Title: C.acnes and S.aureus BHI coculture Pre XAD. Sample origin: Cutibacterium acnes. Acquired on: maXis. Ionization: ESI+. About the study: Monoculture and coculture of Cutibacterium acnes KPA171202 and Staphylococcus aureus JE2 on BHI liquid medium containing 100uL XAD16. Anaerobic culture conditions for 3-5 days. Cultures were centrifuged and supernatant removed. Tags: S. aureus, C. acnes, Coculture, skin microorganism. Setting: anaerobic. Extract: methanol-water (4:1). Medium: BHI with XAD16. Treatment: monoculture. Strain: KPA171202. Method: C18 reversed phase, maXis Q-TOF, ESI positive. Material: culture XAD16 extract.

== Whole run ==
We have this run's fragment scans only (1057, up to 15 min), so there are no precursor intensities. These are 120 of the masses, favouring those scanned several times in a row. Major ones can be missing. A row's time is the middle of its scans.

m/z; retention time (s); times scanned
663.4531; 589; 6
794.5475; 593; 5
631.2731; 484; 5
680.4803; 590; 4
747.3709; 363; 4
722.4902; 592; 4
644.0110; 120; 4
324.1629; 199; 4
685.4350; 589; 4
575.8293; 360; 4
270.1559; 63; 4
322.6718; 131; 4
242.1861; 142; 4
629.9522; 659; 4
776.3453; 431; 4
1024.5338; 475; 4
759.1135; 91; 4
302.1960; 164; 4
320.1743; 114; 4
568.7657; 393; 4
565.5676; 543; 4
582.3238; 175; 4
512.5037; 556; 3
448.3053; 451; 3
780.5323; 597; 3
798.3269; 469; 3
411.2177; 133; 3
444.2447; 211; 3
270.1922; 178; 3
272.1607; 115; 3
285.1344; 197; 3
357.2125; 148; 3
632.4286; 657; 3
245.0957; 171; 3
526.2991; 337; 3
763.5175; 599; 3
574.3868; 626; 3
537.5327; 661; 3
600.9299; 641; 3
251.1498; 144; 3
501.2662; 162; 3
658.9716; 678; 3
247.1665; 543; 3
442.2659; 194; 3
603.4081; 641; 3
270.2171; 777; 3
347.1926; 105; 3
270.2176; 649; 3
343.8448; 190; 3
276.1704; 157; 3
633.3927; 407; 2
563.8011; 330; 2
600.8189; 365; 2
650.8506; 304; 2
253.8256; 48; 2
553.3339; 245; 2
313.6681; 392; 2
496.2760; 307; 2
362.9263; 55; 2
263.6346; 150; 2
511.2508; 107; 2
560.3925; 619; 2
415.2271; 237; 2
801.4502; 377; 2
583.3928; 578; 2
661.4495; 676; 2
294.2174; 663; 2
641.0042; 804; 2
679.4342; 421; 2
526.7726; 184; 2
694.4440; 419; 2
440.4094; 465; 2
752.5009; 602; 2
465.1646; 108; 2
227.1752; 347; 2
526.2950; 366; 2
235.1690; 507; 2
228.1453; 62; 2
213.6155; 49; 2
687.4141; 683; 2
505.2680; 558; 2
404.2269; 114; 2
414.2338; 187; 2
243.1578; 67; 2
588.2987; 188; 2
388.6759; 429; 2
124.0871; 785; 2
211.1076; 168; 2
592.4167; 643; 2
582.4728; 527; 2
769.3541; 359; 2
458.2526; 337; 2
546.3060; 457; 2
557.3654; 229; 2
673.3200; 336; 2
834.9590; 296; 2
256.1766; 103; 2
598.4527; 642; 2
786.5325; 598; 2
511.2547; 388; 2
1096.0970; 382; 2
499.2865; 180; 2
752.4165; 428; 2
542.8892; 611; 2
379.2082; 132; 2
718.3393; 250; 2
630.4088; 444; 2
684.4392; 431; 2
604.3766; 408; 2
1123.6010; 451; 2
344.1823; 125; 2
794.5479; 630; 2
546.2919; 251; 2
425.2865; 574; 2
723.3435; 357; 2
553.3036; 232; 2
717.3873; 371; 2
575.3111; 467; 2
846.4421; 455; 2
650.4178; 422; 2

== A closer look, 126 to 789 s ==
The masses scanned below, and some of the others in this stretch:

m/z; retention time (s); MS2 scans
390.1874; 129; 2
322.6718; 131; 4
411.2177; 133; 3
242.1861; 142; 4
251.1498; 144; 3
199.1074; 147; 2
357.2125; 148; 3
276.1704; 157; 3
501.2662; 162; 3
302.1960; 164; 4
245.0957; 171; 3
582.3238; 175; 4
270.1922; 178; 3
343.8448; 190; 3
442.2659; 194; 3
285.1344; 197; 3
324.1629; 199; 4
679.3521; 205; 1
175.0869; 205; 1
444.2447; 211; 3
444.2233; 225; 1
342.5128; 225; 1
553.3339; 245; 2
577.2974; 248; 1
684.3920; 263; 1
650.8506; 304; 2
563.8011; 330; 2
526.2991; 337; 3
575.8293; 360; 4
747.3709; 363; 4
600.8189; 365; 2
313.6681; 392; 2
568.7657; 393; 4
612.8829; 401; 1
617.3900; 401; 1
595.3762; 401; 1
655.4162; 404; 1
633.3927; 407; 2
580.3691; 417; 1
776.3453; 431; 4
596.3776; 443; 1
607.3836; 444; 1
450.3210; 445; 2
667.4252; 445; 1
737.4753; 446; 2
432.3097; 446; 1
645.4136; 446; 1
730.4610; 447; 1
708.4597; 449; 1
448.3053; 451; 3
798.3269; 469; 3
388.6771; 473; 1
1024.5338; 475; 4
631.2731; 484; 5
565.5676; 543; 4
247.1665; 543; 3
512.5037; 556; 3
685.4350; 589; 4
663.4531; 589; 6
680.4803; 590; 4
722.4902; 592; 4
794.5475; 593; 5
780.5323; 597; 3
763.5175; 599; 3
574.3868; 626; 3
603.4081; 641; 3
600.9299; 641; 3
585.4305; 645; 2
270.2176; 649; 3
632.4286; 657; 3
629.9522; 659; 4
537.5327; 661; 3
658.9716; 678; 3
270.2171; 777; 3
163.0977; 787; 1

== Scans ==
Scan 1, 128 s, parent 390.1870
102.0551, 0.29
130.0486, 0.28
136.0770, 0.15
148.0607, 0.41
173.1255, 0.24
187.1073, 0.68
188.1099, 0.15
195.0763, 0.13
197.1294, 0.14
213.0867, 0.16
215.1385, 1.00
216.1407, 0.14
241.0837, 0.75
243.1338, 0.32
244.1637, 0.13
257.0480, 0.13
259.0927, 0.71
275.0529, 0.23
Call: C16H28N3O8+; most likely C16H27N3O8 as [M+H]+. No structure assigned. Class: Polypeptides.
Fragment ions: 102.0551 = C4H8NO2+; 148.0607 = C5H10NO4+; 187.1073 = C8H15N2O3+; 195.0763 = C9H11N2O3+; 213.0867 = C9H13N2O4+; 215.1385 = C10H19N2O3+; 241.0837 = C13H11N3O2+•; 243.1338 = C11H19N2O4+; 259.0927 = C10H15N2O6+
Structure candidates for C16H27N3O8 [M+H]+, most likely first: Ile-Glu-Glu, CCC(C)C(N)C(=O)NC(CCC(=O)O)C(=O)NC(CCC(=O)O)C(=O)O (8%); Leu-Glu-Glu, CC(C)CC(N)C(=O)NC(CCC(=O)O)C(=O)NC(CCC(=O)O)C(=O)O (8%); something else (84%)

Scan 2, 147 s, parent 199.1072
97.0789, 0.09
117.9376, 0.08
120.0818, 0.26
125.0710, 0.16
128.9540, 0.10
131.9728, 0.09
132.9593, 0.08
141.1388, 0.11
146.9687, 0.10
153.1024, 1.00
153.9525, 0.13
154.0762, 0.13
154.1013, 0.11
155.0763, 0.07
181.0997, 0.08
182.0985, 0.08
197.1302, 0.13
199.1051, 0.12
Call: Ion formula C9H15N2O3+; adduct and structure open.
Fragment ions: 125.0710 = C6H9N2O+ (C3H6O2 lost); 153.1024 = C8H13N2O+ (CH2O2 lost)

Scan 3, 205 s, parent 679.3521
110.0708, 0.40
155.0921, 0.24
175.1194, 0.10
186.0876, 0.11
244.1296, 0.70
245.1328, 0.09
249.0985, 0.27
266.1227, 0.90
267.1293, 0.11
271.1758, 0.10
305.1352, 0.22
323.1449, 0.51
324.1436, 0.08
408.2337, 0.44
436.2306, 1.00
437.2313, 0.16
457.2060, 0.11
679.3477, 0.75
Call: C29H47N10O9+; most likely C29H46N10O9 as [M+H]+. No structure assigned. Class: Polypeptides.
Fragment ions: 110.0708 = C5H8N3+; 155.0921 = C6H11N4O+; 175.1194 = C6H15N4O2+; 186.0876 = C7H12N3O3+; 249.0985 = C11H13N4O3+; 266.1227 = C10H20NO7+; 267.1293 = C8H19N4O6+; 271.1758 = C12H23N4O3+; 324.1436 = C16H22NO6+; 436.2306 = C19H30N7O5+; 457.2060 = C19H25N10O4+; 679.3477 = C29H47N10O9+ (precursor)
Structure candidates for C29H46N10O9 [M+H]+, most likely first: CC(C)CC(NC(=O)CNC(=O)C(CCC(N)=O)NC(=O)C(N)Cc1cnc[nH]1)C(=O)N1CCCC1C(=O)NC(CCC(N)=O)C(=O)O (46%); CCC(C)C(NC(=O)CNC(=O)C(CCC(N)=O)NC(=O)C(N)Cc1cnc[nH]1)C(=O)N1CCCC1C(=O)NC(CCC(N)=O)C(=O)O (in silico) (5%); something else (49%)

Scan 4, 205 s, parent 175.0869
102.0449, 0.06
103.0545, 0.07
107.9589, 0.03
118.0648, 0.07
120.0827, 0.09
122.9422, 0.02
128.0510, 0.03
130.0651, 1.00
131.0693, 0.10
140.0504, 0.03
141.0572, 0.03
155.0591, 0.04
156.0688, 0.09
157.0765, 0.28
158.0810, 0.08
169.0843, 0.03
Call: C10H11N2O+; most likely C10H10N2O as [M+H]+. No structure assigned.
Fragment ions: 103.0545 = C8H7+ (C2H4N2O lost); 118.0648 = C8H8N+ (C2H3NO lost); 130.0651 = C9H8N+ (CH3NO lost); 157.0765 = C10H9N2+ (H2O lost)
Structure candidates for C10H10N2O [M+H]+, most likely first: 2-amino-1-(1H-indol-3-yl)ethanone, NCC(=O)c1c[nH]c2ccccc12 (17%); something else (83%)

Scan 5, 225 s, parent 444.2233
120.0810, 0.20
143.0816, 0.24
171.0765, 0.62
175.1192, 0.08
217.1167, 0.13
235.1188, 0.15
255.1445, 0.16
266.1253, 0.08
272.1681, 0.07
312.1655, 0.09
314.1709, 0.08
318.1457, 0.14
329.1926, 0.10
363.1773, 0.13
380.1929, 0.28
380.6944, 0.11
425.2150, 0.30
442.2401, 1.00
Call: Small ions: 171.0765 C7H11N2O3+, 143.0816 C6H11N2O2+, 120.0810 C8H10N+. Commonly read as 120.0810 (phenylalanine immonium), though other structures fit.

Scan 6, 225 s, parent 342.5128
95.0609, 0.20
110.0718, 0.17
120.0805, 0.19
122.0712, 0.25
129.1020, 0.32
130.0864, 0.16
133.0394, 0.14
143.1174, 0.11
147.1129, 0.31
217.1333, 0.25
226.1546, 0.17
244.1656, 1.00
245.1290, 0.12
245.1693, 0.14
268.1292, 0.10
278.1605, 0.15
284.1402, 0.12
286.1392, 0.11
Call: Small ions: 130.0864 C6H12NO2+, 129.1020 C6H13N2O+, 122.0712 C6H8N3+, 120.0805 C8H10N+, 95.0609 C5H7N2+. Commonly read as 120.0805 (phenylalanine immonium), though other structures fit.

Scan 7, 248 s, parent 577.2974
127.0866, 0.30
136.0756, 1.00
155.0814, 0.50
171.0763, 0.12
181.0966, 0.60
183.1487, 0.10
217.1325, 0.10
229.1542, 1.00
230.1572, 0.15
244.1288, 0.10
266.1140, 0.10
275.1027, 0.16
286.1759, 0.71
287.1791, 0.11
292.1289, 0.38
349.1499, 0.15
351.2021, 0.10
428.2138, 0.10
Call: C27H41N6O8+; most likely C27H40N6O8 as [M+H]+. No structure assigned. Class: Polypeptides.
Fragment ions: 127.0866 = C6H11N2O+; 136.0756 = C8H10NO+; 155.0814 = C7H11N2O2+; 171.0763 = C7H11N2O3+; 181.0966 = C9H13N2O2+; 183.1487 = C10H19N2O+; 217.1325 = C13H17N2O+; 229.1542 = C11H21N2O3+; 244.1288 = C10H18N3O4+; 266.1140 = C12H16N3O4+; 275.1027 = C14H15N2O4+; 286.1759 = C13H24N3O4+; 292.1289 = C14H18N3O4+; 349.1499 = C16H21N4O5+; 428.2138 = C18H30N5O7+

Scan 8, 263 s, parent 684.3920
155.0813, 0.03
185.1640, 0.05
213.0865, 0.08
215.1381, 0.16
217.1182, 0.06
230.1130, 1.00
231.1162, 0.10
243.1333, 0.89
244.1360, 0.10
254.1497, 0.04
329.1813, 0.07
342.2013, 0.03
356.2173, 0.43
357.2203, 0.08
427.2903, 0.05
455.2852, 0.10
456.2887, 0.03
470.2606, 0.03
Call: C31H54N7O10+; most likely C31H53N7O10 as [M+H]+. No structure assigned. Class: Carboxylic acids and derivatives.
Fragment ions: 185.1640 = C10H21N2O+; 213.0865 = C9H13N2O4+; 215.1381 = C10H19N2O3+; 217.1182 = C9H17N2O4+; 230.1130 = C9H16N3O4+; 243.1333 = C11H19N2O4+; 254.1497 = C12H20N3O3+; 356.2173 = C17H30N3O5+

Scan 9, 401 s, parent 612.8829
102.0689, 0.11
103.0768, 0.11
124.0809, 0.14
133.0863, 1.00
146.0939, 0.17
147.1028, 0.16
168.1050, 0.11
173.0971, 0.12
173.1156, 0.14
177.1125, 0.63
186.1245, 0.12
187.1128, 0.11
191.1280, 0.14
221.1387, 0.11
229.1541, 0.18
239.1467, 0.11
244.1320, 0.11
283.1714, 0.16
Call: Small ions: 133.0863 C6H13O3+. Commonly read as 133.0863 (polyethylene glycol unit), though other structures fit.

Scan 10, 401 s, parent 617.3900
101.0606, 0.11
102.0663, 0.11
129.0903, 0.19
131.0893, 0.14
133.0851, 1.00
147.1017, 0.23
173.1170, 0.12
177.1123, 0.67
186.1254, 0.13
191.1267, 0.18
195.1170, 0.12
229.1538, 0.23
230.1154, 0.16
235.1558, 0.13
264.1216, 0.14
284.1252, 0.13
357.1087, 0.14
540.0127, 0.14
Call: Small ions: 173.1170 C9H17O3+, 147.1017 C7H15O3+, 102.0663 C3H8N3O+.

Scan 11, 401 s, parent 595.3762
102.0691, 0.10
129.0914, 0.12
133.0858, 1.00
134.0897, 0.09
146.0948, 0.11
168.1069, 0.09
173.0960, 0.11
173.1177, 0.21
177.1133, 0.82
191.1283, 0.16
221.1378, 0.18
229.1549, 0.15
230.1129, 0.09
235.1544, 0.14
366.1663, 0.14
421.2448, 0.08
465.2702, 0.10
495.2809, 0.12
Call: Small ions: 173.1177 C9H17O3+, 133.0858 C6H13O3+, 129.0914 C7H13O2+. Commonly read as 133.0858 (polyethylene glycol unit), though other structures fit.

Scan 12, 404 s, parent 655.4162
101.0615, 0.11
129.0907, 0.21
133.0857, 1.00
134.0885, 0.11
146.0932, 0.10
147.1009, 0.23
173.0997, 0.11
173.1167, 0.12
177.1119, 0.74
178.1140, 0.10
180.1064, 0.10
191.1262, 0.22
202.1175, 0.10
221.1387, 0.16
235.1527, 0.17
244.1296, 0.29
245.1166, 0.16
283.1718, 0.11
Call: Small ions: 173.1167 C9H17O3+, 133.0857 C6H13O3+, 129.0907 C7H13O2+. Commonly read as 133.0857 (polyethylene glycol unit), though other structures fit.

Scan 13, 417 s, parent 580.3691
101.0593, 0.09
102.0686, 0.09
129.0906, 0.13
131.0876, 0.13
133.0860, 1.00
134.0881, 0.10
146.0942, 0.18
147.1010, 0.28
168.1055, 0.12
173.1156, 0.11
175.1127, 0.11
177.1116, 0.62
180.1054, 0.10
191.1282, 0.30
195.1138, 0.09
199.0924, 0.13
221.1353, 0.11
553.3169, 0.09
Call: Small ions: 133.0860 C6H13O3+, 129.0906 C7H13O2+, 101.0593 C5H9O2+. Commonly read as 133.0860 (polyethylene glycol unit), though other structures fit.

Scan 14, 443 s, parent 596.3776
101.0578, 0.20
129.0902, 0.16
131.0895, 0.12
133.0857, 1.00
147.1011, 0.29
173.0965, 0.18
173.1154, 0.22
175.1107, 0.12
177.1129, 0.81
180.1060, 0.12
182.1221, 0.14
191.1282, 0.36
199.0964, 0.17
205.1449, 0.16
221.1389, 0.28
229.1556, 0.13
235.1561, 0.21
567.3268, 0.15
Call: Small ions: 147.1011 C7H15O3+, 133.0857 C6H13O3+. Commonly read as 133.0857 (polyethylene glycol unit), though other structures fit.

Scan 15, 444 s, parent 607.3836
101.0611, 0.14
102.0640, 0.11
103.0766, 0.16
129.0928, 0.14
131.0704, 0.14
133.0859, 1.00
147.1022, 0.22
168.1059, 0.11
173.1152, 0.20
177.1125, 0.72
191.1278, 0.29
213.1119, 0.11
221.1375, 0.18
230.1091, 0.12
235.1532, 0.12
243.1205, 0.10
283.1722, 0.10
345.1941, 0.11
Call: Best ion formula, uncertain: C34H55O9+.
Fragment ions: 131.0704 = C6H11O3+; 147.1022 = C7H15O3+; 191.1278 = C9H19O4+; 213.1119 = C11H17O4+; 230.1091 = C18H14+•; 235.1532 = C11H23O5+

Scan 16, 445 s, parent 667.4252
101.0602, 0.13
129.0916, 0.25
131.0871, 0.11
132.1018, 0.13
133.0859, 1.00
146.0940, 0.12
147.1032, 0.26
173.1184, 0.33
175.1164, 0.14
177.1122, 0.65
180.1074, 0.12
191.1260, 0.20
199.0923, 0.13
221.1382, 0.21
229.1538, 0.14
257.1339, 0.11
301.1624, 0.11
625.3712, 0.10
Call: Small ions: 133.0859 C6H13O3+, 132.1018 C6H14NO2+, 101.0602 C5H9O2+. Commonly read as 133.0859 (polyethylene glycol unit), though other structures fit.

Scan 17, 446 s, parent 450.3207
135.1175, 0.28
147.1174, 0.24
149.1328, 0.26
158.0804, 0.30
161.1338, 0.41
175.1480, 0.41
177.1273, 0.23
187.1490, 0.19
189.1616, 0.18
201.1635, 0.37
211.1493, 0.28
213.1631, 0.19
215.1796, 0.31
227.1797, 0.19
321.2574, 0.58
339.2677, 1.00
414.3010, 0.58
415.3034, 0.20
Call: Putatively Glycoursodeoxycholic acid (C26H43NO5, [M+H]+): CC12CCC(O)CC1CC(O)C1C2CCC2(C)C(C(C)CCC(=O)NCC(=O)O)CCC12 The isomer glycodeoxycholic acid (CC(CCC(=O)NCC(=O)O)C1CCC2C3CCC4CC(O)CCC4(C)C3CC(O)C12C) fits about as well. Compound class: Lipids and lipid-like molecules / Steroids and steroid derivatives.
Fragment ions: 135.1175 = C10H15+; 147.1174 = C11H15+; 149.1328 = C11H17+; 158.0804 = C7H12NO3+; 175.1480 = C13H19+; 177.1273 = C12H17O+; 201.1635 = C15H21+; 213.1631 = C16H21+; 215.1796 = C16H23+; 227.1797 = C17H23+; 321.2574 = C24H33+; 339.2677 = C24H35O+; 414.3010 = C26H40NO3+ (2 H2O lost)

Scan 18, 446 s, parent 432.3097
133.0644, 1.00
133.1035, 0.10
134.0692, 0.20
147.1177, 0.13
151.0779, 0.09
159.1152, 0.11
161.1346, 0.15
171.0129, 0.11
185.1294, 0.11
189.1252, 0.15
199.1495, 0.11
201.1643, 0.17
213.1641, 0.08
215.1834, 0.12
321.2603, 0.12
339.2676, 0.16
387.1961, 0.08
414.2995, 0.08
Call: Comes out with scan 17, and the two masses fit one molecule, C26H43NO5, as [M+H]+ there and [M+H-H2O]+ here. The ion is then C26H42NO4+.

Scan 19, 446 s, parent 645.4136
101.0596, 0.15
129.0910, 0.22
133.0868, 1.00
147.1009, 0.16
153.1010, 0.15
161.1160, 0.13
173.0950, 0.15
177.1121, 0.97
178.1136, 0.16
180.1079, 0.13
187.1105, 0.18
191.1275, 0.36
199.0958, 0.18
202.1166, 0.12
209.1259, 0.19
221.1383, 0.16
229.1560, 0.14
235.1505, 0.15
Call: Small ions: 129.0910 C7H13O2+, 101.0596 C5H9O2+.

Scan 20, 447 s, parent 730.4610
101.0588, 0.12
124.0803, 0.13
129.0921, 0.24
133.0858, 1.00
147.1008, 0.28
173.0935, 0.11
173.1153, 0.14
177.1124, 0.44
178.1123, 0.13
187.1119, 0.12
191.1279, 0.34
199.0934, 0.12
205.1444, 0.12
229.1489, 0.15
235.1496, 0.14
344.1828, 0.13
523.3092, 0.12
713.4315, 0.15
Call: Small ions: 133.0858 C6H13O3+. Commonly read as 133.0858 (polyethylene glycol unit), though other structures fit.

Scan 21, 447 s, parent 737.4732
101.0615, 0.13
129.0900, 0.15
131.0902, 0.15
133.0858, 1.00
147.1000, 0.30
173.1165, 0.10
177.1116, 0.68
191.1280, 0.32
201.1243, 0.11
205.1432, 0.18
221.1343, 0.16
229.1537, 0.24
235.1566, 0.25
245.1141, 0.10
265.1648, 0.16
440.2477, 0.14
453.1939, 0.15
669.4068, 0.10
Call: Small ions: 133.0858 C6H13O3+. Commonly read as 133.0858 (polyethylene glycol unit), though other structures fit.

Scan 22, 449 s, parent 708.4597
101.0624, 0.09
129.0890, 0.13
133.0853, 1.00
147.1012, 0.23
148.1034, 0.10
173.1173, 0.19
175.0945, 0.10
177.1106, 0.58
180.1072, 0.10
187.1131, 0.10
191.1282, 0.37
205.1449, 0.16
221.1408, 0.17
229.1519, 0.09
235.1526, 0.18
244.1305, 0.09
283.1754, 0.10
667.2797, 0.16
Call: Small ions: 173.1173 C9H17O3+, 147.1012 C7H15O3+.

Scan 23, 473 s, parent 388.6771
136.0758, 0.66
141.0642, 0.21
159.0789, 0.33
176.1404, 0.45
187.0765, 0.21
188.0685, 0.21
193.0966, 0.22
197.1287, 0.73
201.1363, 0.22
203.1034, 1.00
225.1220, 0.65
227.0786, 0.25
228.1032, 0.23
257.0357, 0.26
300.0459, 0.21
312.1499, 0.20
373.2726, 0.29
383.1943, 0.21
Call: Small ions: 136.0758 C8H10NO+. Commonly read as 136.0758 (tyrosine immonium), though other structures fit.

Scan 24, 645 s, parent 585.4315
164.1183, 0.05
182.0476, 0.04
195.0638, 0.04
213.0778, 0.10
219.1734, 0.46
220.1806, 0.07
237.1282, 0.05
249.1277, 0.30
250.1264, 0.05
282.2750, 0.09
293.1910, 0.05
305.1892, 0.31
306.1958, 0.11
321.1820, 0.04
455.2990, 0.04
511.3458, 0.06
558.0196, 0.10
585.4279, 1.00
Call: Small ions: 164.1183 C9H14N3+.

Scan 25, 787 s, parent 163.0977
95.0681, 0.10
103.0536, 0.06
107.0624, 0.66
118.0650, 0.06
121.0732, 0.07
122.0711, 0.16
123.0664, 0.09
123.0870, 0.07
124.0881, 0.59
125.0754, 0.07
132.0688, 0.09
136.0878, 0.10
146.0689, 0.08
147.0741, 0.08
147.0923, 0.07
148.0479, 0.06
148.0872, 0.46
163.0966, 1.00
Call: Best ion formula, uncertain: C8H11N4+. This spectrum alone may not be enough to confirm it.

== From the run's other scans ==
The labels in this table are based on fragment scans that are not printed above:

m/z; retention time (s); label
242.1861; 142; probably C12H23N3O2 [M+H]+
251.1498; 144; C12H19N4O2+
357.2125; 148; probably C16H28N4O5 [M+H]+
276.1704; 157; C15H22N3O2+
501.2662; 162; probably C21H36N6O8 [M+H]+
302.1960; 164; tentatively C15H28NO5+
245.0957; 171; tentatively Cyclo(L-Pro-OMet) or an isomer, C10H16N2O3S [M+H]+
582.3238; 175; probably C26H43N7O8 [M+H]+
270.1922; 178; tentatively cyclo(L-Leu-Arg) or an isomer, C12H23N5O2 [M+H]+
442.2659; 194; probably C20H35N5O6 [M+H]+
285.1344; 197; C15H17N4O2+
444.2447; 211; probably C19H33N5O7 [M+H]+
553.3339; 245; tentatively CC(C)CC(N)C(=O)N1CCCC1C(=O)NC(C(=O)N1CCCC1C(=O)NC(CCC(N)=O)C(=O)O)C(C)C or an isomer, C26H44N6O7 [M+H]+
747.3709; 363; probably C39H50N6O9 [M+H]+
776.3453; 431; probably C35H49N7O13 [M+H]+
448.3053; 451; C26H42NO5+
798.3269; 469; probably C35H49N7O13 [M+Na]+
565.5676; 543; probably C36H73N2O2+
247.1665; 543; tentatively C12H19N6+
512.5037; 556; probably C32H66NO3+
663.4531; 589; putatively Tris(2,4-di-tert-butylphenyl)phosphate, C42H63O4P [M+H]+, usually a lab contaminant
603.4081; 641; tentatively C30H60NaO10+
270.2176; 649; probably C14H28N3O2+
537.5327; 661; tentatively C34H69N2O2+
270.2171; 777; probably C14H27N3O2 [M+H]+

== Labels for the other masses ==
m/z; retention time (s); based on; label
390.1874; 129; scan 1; probably C16H27N3O8 [M+H]+
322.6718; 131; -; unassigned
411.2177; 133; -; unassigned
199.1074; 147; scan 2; C9H15N2O3+
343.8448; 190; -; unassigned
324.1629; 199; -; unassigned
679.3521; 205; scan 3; probably C29H46N10O9 [M+H]+
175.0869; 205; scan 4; probably C10H10N2O [M+H]+
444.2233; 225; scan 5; unassigned
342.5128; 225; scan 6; unassigned
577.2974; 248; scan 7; probably C27H40N6O8 [M+H]+
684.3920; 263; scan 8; probably C31H53N7O10 [M+H]+
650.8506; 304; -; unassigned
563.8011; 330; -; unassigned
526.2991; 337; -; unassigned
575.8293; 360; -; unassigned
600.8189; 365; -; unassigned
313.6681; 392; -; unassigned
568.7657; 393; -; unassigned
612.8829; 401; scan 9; unassigned
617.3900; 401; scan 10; unassigned
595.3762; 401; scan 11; unassigned
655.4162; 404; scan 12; unassigned
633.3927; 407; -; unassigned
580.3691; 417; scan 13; unassigned
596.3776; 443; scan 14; unassigned
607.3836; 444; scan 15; tentatively C34H55O9+
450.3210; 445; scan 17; putatively Glycoursodeoxycholic acid or an isomer, C26H43NO5 [M+H]+
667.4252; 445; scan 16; unassigned
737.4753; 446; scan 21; unassigned
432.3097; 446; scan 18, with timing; probably [M+H-H2O]+ of the molecule that gives 450.3210 (putatively Glycoursodeoxycholic acid or an isomer)
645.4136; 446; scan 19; unassigned
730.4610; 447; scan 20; unassigned
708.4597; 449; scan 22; unassigned
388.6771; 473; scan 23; unassigned
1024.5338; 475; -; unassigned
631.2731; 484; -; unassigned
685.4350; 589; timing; probably [M+Na]+ of the molecule that gives 663.4531 (putatively Tris(2,4-di-tert-butylphenyl)phosphate), usually a lab contaminant
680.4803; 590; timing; probably [M+NH4]+ of the molecule that gives 663.4531 (putatively Tris(2,4-di-tert-butylphenyl)phosphate), usually a lab contaminant
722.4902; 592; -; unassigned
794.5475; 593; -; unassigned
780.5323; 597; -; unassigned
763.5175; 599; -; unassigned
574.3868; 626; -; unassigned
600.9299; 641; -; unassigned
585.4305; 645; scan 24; unassigned
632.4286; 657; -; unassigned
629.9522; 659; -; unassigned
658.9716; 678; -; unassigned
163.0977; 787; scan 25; tentatively C8H11N4+

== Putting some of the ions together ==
- At 445 s, 2 masses probably come from one molecule, putatively Glycoursodeoxycholic acid or an isomer (C26H43NO5): 450.3210 [M+H]+ and 432.3097 [M+H-H2O]+.
- At 589 s, 3 masses probably come from one molecule, putatively Tris(2,4-di-tert-butylphenyl)phosphate (C42H63O4P), usually a lab contaminant: 663.4531 [M+H]+, 685.4350 [M+Na]+ and 680.4803 [M+NH4]+.